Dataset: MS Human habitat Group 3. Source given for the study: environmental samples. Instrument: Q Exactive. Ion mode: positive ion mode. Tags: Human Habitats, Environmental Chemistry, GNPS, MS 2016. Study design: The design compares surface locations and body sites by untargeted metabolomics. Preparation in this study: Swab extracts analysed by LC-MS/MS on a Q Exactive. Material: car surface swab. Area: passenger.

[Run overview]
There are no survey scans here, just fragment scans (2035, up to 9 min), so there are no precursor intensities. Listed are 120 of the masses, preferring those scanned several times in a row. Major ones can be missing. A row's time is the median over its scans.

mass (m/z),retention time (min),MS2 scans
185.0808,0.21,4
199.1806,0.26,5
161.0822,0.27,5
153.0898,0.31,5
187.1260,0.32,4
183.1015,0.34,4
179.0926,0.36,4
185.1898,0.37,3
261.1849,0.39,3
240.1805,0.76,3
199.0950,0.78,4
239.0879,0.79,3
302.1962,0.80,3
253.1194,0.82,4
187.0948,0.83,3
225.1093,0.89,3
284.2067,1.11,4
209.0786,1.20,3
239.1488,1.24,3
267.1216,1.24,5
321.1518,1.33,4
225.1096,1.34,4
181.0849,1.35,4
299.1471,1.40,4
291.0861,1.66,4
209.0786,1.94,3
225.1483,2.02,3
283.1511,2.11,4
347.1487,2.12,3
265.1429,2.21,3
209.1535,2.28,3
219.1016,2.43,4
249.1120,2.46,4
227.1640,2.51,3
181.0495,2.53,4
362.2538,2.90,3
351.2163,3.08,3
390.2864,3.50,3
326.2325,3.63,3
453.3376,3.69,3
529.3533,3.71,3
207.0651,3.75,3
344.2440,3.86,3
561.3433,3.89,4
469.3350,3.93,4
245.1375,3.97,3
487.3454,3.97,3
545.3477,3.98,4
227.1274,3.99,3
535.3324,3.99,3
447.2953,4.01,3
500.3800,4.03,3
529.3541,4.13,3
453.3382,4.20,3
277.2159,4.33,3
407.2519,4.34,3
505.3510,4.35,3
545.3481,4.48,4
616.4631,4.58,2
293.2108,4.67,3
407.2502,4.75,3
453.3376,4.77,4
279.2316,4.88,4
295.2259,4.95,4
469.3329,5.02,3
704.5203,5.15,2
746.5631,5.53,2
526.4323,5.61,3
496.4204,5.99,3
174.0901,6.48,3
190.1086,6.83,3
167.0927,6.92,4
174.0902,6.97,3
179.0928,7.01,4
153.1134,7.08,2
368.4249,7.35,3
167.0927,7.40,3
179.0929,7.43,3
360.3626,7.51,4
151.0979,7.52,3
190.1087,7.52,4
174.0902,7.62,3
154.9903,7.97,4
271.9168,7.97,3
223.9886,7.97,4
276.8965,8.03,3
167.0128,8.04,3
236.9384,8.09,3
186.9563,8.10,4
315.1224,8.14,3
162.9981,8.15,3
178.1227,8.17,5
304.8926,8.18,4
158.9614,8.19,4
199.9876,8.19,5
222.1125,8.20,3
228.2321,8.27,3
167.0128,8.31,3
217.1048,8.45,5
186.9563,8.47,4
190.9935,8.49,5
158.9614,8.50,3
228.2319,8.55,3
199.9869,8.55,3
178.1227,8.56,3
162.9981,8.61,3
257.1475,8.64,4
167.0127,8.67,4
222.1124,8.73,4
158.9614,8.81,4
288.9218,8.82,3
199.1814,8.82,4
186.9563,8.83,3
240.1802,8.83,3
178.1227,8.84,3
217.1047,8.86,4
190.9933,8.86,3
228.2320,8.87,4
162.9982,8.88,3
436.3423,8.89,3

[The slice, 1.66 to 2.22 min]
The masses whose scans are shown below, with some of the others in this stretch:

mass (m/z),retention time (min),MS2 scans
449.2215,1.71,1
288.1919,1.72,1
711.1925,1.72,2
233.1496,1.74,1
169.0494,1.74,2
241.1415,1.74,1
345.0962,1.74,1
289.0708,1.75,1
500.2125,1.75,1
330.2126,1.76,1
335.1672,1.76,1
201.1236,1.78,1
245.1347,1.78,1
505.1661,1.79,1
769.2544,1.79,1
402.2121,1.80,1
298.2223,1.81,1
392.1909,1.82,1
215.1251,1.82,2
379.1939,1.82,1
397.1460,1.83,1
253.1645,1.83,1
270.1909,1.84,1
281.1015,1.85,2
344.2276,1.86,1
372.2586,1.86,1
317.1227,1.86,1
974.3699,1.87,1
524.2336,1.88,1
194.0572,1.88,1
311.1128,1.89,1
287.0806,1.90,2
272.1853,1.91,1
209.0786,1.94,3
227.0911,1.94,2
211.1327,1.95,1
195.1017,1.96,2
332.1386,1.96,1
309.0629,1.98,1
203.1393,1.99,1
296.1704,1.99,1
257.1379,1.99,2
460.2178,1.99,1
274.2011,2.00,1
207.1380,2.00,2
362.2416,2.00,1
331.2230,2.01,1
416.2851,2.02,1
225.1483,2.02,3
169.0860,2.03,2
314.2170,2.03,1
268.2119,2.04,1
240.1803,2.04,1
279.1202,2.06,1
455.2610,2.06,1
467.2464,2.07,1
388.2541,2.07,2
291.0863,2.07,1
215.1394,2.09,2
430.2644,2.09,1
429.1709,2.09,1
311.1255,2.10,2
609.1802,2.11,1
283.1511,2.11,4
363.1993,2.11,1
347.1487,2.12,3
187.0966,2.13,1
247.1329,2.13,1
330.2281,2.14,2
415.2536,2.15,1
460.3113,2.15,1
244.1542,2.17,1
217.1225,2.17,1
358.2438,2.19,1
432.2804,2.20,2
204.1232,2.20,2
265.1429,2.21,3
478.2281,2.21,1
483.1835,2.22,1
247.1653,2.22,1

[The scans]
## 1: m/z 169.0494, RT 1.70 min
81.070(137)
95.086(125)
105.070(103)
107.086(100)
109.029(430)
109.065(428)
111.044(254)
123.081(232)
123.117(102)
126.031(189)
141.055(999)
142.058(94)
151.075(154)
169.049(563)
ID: The ion is C8H9O4+.
Peak assignments: 81.070 C6H9+ (loss of C2O4) | 109.029 C6H5O2+ (loss of C2H4O2) | 111.044 C6H7O2+ (loss of C2H2O2) | 126.031 C6H6O3+• | 141.055 C7H9O3+ (loss of CO) | 169.049 precursor

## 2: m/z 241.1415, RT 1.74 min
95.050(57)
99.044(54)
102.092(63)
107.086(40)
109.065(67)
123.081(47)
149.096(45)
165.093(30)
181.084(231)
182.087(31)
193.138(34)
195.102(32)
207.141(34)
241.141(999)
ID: Neutral losses: CH4S to 193.138. Fragments with one fitting formula: 102.092 C5H12NO+.

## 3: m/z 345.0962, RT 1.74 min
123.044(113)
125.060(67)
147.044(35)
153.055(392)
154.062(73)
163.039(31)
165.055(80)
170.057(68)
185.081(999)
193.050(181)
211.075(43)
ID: Ion C18H17O7+, likely [M+H]+ of C18H16O7; structure open.

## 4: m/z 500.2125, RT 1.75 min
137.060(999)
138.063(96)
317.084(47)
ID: [M+NH4]+ of C23H30O11; a weak lead is Hovetrichoside A, COc1cc(C(CO)C(OC2OC(CO)C(O)C(O)C2O)c2ccc(O)c(OC)c2)ccc1O or something close to it. Another ion of the same compound would help confirm this.
Peak assignments: 137.060 C8H9O2+

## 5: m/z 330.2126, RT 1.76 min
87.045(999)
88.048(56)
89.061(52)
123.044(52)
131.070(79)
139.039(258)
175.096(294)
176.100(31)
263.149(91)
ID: Tentative composition C13H32NO8+. Another ion of the same compound would help confirm this.
Peak assignments: 87.045 C4H7O2+ | 123.044 C7H7O2+ | 131.070 C6H11O3+ | 139.039 C7H7O3+ | 175.096 C8H15O4+ | 263.149 C12H23O6+

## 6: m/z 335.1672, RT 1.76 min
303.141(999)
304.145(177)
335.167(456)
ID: Tentative composition C13H28NaO8+. Another ion of the same compound would help confirm this.
Peak assignments: 303.141 C12H24NaO7+ (loss of CH4O) | 335.167 precursor

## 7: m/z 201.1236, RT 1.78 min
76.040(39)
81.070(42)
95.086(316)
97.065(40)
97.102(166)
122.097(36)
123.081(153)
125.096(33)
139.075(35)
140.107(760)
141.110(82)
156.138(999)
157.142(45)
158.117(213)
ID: Tentative composition C9H17N2O3+. The call may need more than this one scan.
Peak assignments: 81.070 C6H9+ | 95.086 C7H11+ | 97.102 C7H13+ | 123.081 C8H11O+ (loss of CH6N2O2) | 140.107 C8H14NO+ (loss of CH3NO2) | 158.117 C8H16NO2+ (loss of HNCO)

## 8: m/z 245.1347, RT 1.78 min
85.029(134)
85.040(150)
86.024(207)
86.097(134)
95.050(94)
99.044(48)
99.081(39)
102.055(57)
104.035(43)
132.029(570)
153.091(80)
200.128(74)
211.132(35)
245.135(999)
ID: Unassigned.

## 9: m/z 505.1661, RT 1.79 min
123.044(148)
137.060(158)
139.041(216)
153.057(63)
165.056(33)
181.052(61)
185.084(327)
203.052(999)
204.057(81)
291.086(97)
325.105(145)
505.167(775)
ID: Appears at about the same time as scan 4, and together they fit one molecule, C23H30O11, as [M+NH4]+ there and [M+Na]+ here. [M+Na]+ of C23H30O11; a weak lead is Hovetrichoside A, COc1cc(C(CO)C(OC2OC(CO)C(O)C(O)C2O)c2ccc(O)c(OC)c2)ccc1O or something close to it. Likely class: Stilbenes.
Peak assignments: 123.044 C7H7O2+ | 137.060 C8H9O2+ | 203.052 C6H12NaO6+ | 291.086 C15H15O6+ | 325.105 C17H18NaO5+ | 505.167 precursor

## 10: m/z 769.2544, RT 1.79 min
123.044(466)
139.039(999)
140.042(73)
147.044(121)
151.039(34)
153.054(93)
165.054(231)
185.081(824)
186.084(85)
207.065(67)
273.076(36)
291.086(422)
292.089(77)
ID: Tentative composition C35H45O19+.
Peak assignments: 123.044 C7H7O2+ | 139.039 C7H7O3+ | 147.044 C9H7O2+ | 153.054 C8H9O3+ | 165.054 C9H9O3+ | 185.081 C9H13O4+ | 207.065 C11H11O4+ | 291.086 C15H15O6+

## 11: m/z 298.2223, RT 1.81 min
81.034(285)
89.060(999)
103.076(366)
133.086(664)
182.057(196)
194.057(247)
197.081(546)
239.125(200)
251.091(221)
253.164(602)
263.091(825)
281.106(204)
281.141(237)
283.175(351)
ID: The ion is C13H32NO6+. A better scan would help confirm this. Some main peaks are unassigned, so the spectrum may be mixed.

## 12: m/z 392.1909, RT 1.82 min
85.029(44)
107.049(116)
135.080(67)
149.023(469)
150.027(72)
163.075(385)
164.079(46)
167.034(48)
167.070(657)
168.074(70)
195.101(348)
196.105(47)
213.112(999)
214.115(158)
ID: [M+NH4]+ of C17H26O9; a weak lead is Dihydrosyringin, COc1cc(CCCO)cc(OC)c1OC1OC(CO)C(O)C(O)C1O or something close to it. Likely class: Organooxygen compounds.
Peak assignments: 85.029 C4H5O2+ | 107.049 C7H7O+ | 135.080 C9H11O+ | 149.023 C8H5O3+ | 163.075 C10H11O2+ | 167.034 C8H7O4+ | 167.070 C9H11O3+ | 195.101 C11H15O3+ | 213.112 C11H17O4+

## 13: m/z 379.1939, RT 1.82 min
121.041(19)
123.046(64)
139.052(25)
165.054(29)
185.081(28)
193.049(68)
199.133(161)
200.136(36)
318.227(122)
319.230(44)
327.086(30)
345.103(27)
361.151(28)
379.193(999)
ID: The ion is C15H32NaO9+. Another ion of the same compound would help confirm this.

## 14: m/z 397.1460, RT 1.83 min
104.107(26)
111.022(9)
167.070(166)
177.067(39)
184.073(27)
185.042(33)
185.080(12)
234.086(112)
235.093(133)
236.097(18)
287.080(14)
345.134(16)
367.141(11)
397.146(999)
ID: Comes out with scan 12, and the two masses fit one molecule, C17H26O9, as [M+NH4]+ there and [M+Na]+ here. So this ion is probably C17H26NaO9+.
Candidates for C17H26O9 [M+Na]+, with the chance of each: Dihydrosyringin, COc1cc(CCCO)cc(OC)c1OC1OC(CO)C(O)C(O)C1O: 33% | something else: 67%
Peak assignments: 167.070 C9H11O3+ | 185.042 C6H10NaO5+ | 234.086 C11H15NaO4+• | 235.093 C11H16NaO4+ | 397.146 precursor

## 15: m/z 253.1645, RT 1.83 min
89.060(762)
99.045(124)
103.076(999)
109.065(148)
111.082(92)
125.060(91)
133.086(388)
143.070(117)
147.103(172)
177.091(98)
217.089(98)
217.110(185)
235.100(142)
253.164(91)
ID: Ion C11H25O6+, likely [M+H]+ of C11H24O6; structure open. Likely class: Organooxygen compounds. A better scan would help confirm this.
Peak assignments: 89.060 C4H9O2+ | 99.045 C5H7O2+ | 103.076 C5H11O2+ | 109.065 C7H9O+ | 125.060 C7H9O2+ | 253.164 precursor

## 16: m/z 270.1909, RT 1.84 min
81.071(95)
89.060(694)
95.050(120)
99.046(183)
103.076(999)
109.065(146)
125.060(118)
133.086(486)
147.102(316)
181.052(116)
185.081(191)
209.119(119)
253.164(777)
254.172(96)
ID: Elutes with scan 15, and the two masses fit one molecule, C11H24O6, as [M+H]+ there and [M+NH4]+ here. Likely 2,5,8,11,14-Pentaoxahexadecan-16-ol, COCCOCCOCCOCCOCCO (C11H24O6, [M+NH4]+).
Candidates for C11H24O6 [M+NH4]+, with the chance of each: 2,5,8,11,14-Pentaoxahexadecan-16-ol, COCCOCCOCCOCCOCCO: 71% | something else: 29%
Peak assignments: 89.060 C4H9O2+ | 95.050 C6H7O+ | 103.076 C5H11O2+ | 109.065 C7H9O+ | 125.060 C7H9O2+ | 147.102 C7H15O3+ | 253.164 C11H25O6+ (loss of NH3)

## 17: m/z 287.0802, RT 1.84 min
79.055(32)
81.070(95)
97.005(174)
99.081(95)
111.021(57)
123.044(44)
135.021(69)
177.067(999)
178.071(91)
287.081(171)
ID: Likely CCC1(COP(C)(=O)OC)COP(C)(=O)OC1 (C9H20O6P2, [M+H]+).
Candidates for C9H20O6P2 [M+H]+, with the chance of each: CCC1(COP(C)(=O)OC)COP(C)(=O)OC1: 78% | something else: 22%
Peak assignments: 81.070 C6H9+ | 97.005 CH6O3P+ | 99.081 C6H11O+ | 111.021 C2H8O3P+ | 123.044 C7H7O2+ | 135.021 C4H8O3P+ | 177.067 C7H14O3P+ | 287.081 precursor

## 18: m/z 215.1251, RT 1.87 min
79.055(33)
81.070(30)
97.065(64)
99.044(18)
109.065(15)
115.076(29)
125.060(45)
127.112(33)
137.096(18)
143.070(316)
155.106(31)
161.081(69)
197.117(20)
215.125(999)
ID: Tentative composition C9H20NaO4+. Another ion of the same compound would help confirm this.

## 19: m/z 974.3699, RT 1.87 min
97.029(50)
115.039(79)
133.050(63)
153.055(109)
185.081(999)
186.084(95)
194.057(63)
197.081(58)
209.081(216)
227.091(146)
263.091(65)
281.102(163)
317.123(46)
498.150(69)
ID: Tentative composition C40H64NO26+.
Peak assignments: 97.029 C5H5O2+ | 115.039 C5H7O3+ | 133.050 C5H9O4+ | 153.055 C8H9O3+ | 185.081 C9H13O4+ | 197.081 C10H13O4+ | 209.081 C11H13O4+ | 227.091 C11H15O5+ | 263.091 C14H15O5+ | 281.102 C14H17O6+ | 317.123 C14H21O8+ | 498.150 C36H20NO2+

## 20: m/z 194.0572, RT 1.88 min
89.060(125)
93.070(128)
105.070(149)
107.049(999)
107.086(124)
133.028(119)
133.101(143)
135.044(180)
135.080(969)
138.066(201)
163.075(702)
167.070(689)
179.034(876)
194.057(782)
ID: Fragments with one fitting formula: 138.066 C6H8N3O+, 89.060 C4H9O2+.

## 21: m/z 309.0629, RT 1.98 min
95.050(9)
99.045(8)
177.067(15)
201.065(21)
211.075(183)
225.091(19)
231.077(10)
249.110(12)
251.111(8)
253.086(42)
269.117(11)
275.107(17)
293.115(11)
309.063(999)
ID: Appears at about the same time as scan 17, and the two masses fit one molecule, C9H20O6P2, as [M+H]+ there and [M+Na]+ here. So this ion is probably C9H20NaO6P2+.

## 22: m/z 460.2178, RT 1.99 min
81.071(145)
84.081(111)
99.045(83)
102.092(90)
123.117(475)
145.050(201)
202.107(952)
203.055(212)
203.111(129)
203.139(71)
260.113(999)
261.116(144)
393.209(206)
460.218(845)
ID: Tentative composition C21H34NO10+.
Candidates for C21H33NO10 [M+H]+, with the chance of each: CC1(C)CC(OC(=O)CCC(=O)O)CC(C)(C)N1CCOC(=O)CCC(=O)OCC(=O)O (in silico): 11% | something else: 89%
Peak assignments: 81.071 C6H9+ | 84.081 C5H10N+ | 99.045 C5H7O2+ | 102.092 C5H12NO+ | 123.117 C9H15+ | 145.050 C6H9O4+ | 202.107 C9H16NO4+ | 203.055 C8H11O6+ | 260.113 C11H18NO6+ | 460.218 precursor

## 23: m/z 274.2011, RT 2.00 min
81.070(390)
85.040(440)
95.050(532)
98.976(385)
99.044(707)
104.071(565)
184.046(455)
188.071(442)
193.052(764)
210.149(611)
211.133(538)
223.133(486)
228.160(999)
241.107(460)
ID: Tentative composition C14H28NO4+.

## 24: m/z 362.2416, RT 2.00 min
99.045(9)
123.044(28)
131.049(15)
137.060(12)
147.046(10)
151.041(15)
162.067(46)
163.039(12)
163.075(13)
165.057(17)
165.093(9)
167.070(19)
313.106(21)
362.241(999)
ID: Ion C18H33N3NaO3+, likely [M+Na]+ of C18H33N3O3; structure open. Another ion of the same compound would help confirm this.
Peak assignments: 123.044 C7H7O2+ | 131.049 C9H7O+ | 137.060 C8H9O2+ | 163.039 C9H7O3+ | 163.075 C10H11O2+ | 167.070 C9H11O3+ | 362.241 precursor

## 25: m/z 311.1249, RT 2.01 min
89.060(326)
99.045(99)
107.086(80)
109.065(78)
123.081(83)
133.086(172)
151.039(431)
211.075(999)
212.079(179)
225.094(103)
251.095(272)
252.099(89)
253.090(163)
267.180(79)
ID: Fragments with one fitting formula: 123.081 C8H11O+, 109.065 C7H9O+, 107.086 C8H11+, 99.045 C5H7O2+, 89.060 C4H9O2+. Often a marker: 89.060 (polyethylene glycol unit); isomers are possible.

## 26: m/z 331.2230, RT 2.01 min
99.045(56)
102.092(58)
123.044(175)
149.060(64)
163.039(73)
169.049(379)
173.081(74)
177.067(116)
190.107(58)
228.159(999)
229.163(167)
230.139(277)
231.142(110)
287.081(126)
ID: Tentative composition C16H31N2O5+. The call may need more than this one scan.
Peak assignments: 99.045 C5H7O2+ | 102.092 C5H12NO+ | 123.044 C7H7O2+ | 149.060 C9H9O2+ | 163.039 C9H7O3+ | 169.049 C8H9O4+ | 173.081 C8H13O4+ | 190.107 C8H16NO4+ | 228.159 C12H22NO3+ | 230.139 C11H20NO4+

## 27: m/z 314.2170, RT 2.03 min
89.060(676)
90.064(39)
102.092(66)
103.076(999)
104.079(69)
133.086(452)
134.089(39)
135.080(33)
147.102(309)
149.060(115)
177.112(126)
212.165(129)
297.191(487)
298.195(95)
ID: Likely hexaethylene glycol monomethyl ether, COCCOCCOCCOCCOCCOCCO (C13H28O7, [M+NH4]+). Likely class: Organooxygen compounds.
Candidates for C13H28O7 [M+NH4]+, with the chance of each: hexaethylene glycol monomethyl ether, COCCOCCOCCOCCOCCOCCO: 78% | something else: 22%
Peak assignments: 89.060 C4H9O2+ | 103.076 C5H11O2+ | 147.102 C7H15O3+ | 149.060 C9H9O2+ | 212.165 C12H22NO2+ | 297.191 C13H29O7+ (loss of NH3)

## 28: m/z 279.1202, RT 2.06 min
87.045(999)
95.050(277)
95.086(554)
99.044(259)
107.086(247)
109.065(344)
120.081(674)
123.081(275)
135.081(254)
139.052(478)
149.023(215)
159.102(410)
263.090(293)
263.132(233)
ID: Fragments with one fitting formula: 135.081 C9H11O+, 123.081 C8H11O+, 120.081 C8H10N+, 109.065 C7H9O+, 107.086 C8H11+, 99.044 C5H7O2+, 95.086 C7H11+, 95.050 C6H7O+, 87.045 C4H7O2+. Often a marker: 120.081 (phenylalanine immonium); isomers are possible.

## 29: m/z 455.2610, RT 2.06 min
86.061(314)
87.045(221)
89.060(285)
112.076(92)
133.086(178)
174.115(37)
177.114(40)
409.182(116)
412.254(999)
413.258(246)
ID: Fragments with one fitting formula: 112.076 C6H10NO+, 89.060 C4H9O2+, 87.045 C4H7O2+, 86.061 C4H8NO+. Often a marker: 89.060 (polyethylene glycol unit); isomers are possible.

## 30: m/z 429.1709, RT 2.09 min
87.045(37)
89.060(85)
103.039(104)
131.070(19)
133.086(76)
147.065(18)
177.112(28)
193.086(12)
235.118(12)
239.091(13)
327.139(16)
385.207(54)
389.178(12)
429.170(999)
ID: Candidate ion formulas, none certain: C15H29N2O12+, score 0.29. Fragments with one fitting formula: 131.070 C6H11O3+, 103.039 C4H7O3+, 89.060 C4H9O2+, 87.045 C4H7O2+. Often a marker: 89.060 (polyethylene glycol unit); isomers are possible.

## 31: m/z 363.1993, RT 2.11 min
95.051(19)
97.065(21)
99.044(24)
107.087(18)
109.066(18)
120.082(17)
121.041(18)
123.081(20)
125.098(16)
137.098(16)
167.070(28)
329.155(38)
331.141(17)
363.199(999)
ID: Fragments with one fitting formula: 123.081 C8H11O+, 99.044 C5H7O2+, 97.065 C6H9O+.

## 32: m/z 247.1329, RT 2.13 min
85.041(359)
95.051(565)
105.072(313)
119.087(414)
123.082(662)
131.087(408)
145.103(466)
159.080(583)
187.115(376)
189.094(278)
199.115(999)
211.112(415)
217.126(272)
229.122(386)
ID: Neutral losses: H2O to 229.122, 2 H2O to 211.112.

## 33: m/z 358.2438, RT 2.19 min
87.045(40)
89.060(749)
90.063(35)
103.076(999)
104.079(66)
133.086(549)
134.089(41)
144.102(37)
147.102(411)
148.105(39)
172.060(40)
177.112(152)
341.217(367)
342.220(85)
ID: Likely COCCOCCOCCOCCOCCOCCOCCO (C15H32O8, [M+NH4]+). Likely class: Organooxygen compounds.
Candidates for C15H32O8 [M+NH4]+, with the chance of each: COCCOCCOCCOCCOCCOCCOCCO: 76% | something else: 24%
Peak assignments: 89.060 C4H9O2+ | 103.076 C5H11O2+ | 147.102 C7H15O3+ | 177.112 C8H17O4+ | 341.217 C15H33O8+ (loss of NH3)

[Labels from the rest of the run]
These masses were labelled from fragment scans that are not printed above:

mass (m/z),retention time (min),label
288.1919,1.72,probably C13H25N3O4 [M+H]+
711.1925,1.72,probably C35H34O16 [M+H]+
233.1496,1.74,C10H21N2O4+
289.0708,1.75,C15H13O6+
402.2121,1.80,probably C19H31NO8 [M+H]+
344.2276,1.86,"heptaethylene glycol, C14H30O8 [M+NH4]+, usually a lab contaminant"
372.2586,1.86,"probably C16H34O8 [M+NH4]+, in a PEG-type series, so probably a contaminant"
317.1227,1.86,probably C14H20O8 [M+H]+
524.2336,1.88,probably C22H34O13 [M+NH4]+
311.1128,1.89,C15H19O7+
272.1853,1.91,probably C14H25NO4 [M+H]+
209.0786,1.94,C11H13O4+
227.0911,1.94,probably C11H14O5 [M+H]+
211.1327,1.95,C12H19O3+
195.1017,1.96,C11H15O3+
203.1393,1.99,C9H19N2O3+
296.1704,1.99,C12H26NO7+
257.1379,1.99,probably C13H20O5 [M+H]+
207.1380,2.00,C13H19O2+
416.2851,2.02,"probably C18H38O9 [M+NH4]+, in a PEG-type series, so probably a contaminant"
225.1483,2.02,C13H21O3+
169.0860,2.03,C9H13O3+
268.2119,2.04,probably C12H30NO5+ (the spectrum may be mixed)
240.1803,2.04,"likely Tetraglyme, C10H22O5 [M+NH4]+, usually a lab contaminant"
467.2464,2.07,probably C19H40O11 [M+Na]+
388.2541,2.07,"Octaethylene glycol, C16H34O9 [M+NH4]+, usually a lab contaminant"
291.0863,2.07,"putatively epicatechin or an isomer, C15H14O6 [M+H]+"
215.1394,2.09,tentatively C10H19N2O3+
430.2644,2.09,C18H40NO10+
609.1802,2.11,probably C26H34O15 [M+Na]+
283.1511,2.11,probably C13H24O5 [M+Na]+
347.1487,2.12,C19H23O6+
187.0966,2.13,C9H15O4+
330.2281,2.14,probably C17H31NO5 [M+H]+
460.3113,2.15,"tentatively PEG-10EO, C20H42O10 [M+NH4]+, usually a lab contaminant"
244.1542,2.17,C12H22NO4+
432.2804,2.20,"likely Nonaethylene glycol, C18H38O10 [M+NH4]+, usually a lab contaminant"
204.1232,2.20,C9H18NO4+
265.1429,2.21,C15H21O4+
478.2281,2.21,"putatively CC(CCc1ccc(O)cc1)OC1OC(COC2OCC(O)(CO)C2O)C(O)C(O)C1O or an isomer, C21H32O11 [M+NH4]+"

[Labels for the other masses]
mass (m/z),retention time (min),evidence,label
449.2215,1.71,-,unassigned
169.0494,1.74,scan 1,C8H9O4+
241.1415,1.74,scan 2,unassigned
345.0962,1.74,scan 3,probably C18H16O7 [M+H]+
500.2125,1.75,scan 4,"tentatively Hovetrichoside A or an isomer, C23H30O11 [M+NH4]+"
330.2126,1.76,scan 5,tentatively C13H32NO8+
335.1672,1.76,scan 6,tentatively C13H28NaO8+
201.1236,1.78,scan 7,tentatively C9H17N2O3+
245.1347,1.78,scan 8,unassigned
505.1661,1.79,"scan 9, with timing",probably [M+Na]+ of the molecule that gives 500.2125 (tentatively Hovetrichoside A or an isomer)
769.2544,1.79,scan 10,tentatively C35H45O19+
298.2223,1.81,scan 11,probably C13H32NO6+ (the spectrum may be mixed)
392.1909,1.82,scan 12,"tentatively Dihydrosyringin or an isomer, C17H26O9 [M+NH4]+"
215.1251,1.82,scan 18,tentatively C9H20NaO4+
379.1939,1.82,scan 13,probably C15H32NaO9+
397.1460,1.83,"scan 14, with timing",probably [M+Na]+ of the molecule that gives 392.1909 (tentatively Dihydrosyringin or an isomer)
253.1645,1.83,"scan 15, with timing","probably [M+H]+ of the molecule that gives 270.1909 (likely 2,5,8,11,14-Pentaoxahexadecan-16-ol), usually a lab contaminant"
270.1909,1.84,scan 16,"likely 2,5,8,11,14-Pentaoxahexadecan-16-ol, C11H24O6 [M+NH4]+, usually a lab contaminant"
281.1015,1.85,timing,probably [M+H-2H2O]+ of the molecule that gives 317.1227 (C14H20O8)
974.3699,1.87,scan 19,tentatively C40H64NO26+
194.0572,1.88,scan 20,unassigned
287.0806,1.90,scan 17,"likely CCC1(COP(C)(=O)OC)COP(C)(=O)OC1, C9H20O6P2 [M+H]+, usually a lab contaminant"
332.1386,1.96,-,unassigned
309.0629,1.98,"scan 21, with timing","probably [M+Na]+ of the molecule that gives 287.0806 (likely CCC1(COP(C)(=O)OC)COP(C)(=O)OC1), usually a lab contaminant"
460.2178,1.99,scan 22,tentatively C21H34NO10+
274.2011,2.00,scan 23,tentatively C14H28NO4+
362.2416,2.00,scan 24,probably C18H33N3O3 [M+Na]+
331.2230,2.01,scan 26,tentatively C16H31N2O5+
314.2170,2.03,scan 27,"likely hexaethylene glycol monomethyl ether, C13H28O7 [M+NH4]+, usually a lab contaminant"
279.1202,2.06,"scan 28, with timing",probably [M+Na]+ of the molecule that gives 257.1379 (C13H20O5)
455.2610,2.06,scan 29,unassigned
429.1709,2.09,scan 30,unassigned
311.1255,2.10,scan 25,unassigned
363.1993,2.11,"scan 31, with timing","probably [M+Na]+ of the molecule that gives 358.2438 (likely COCCOCCOCCOCCOCCOCCOCCO), usually a lab contaminant"
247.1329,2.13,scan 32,unassigned
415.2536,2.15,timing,"probably [M+H]+ of the molecule that gives 432.2804 (likely Nonaethylene glycol), usually a lab contaminant"
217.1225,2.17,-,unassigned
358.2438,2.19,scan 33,"likely COCCOCCOCCOCCOCCOCCOCCO, C15H32O8 [M+NH4]+, usually a lab contaminant"
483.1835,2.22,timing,probably [M+Na]+ of the molecule that gives 478.2281 (C21H32O11)
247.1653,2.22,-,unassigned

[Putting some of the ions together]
- At 1.75 min, 2 masses probably come from one molecule, tentatively Hovetrichoside A or an isomer (C23H30O11): 500.2125 [M+NH4]+ and 505.1661 [M+Na]+.
- At 1.82 min, 2 masses probably come from one molecule, tentatively Dihydrosyringin or an isomer (C17H26O9): 392.1909 [M+NH4]+ and 397.1460 [M+Na]+.
- At 1.84 min, 2 masses probably come from one molecule, likely 2,5,8,11,14-Pentaoxahexadecan-16-ol (C11H24O6), usually a lab contaminant: 270.1909 [M+NH4]+ and 253.1645 [M+H]+.
- At 1.86 min, 2 masses probably come from one molecule, C14H20O8: 317.1227 [M+H]+ and 281.1015 [M+H-2H2O]+.
- At 1.90 min, 2 masses probably come from one molecule, likely CCC1(COP(C)(=O)OC)COP(C)(=O)OC1 (C9H20O6P2), usually a lab contaminant: 287.0806 [M+H]+ and 309.0629 [M+Na]+.
- At 1.99 min, 2 masses probably come from one molecule, C13H20O5: 257.1379 [M+H]+ and 279.1202 [M+Na]+.
- At 2.19 min, 2 masses probably come from one molecule, likely COCCOCCOCCOCCOCCOCCOCCO (C15H32O8), usually a lab contaminant: 358.2438 [M+NH4]+ and 363.1993 [M+Na]+.
- At 2.20 min, 2 masses probably come from one molecule, likely Nonaethylene glycol (C18H38O10), usually a lab contaminant: 432.2804 [M+NH4]+ and 415.2536 [M+H]+.
- At 2.21 min, 2 masses probably come from one molecule, putatively CC(CCc1ccc(O)cc1)OC1OC(COC2OCC(O)(CO)C2O)C(O)C(O)C1O or an isomer (C21H32O11): 478.2281 [M+NH4]+ and 483.1835 [M+Na]+.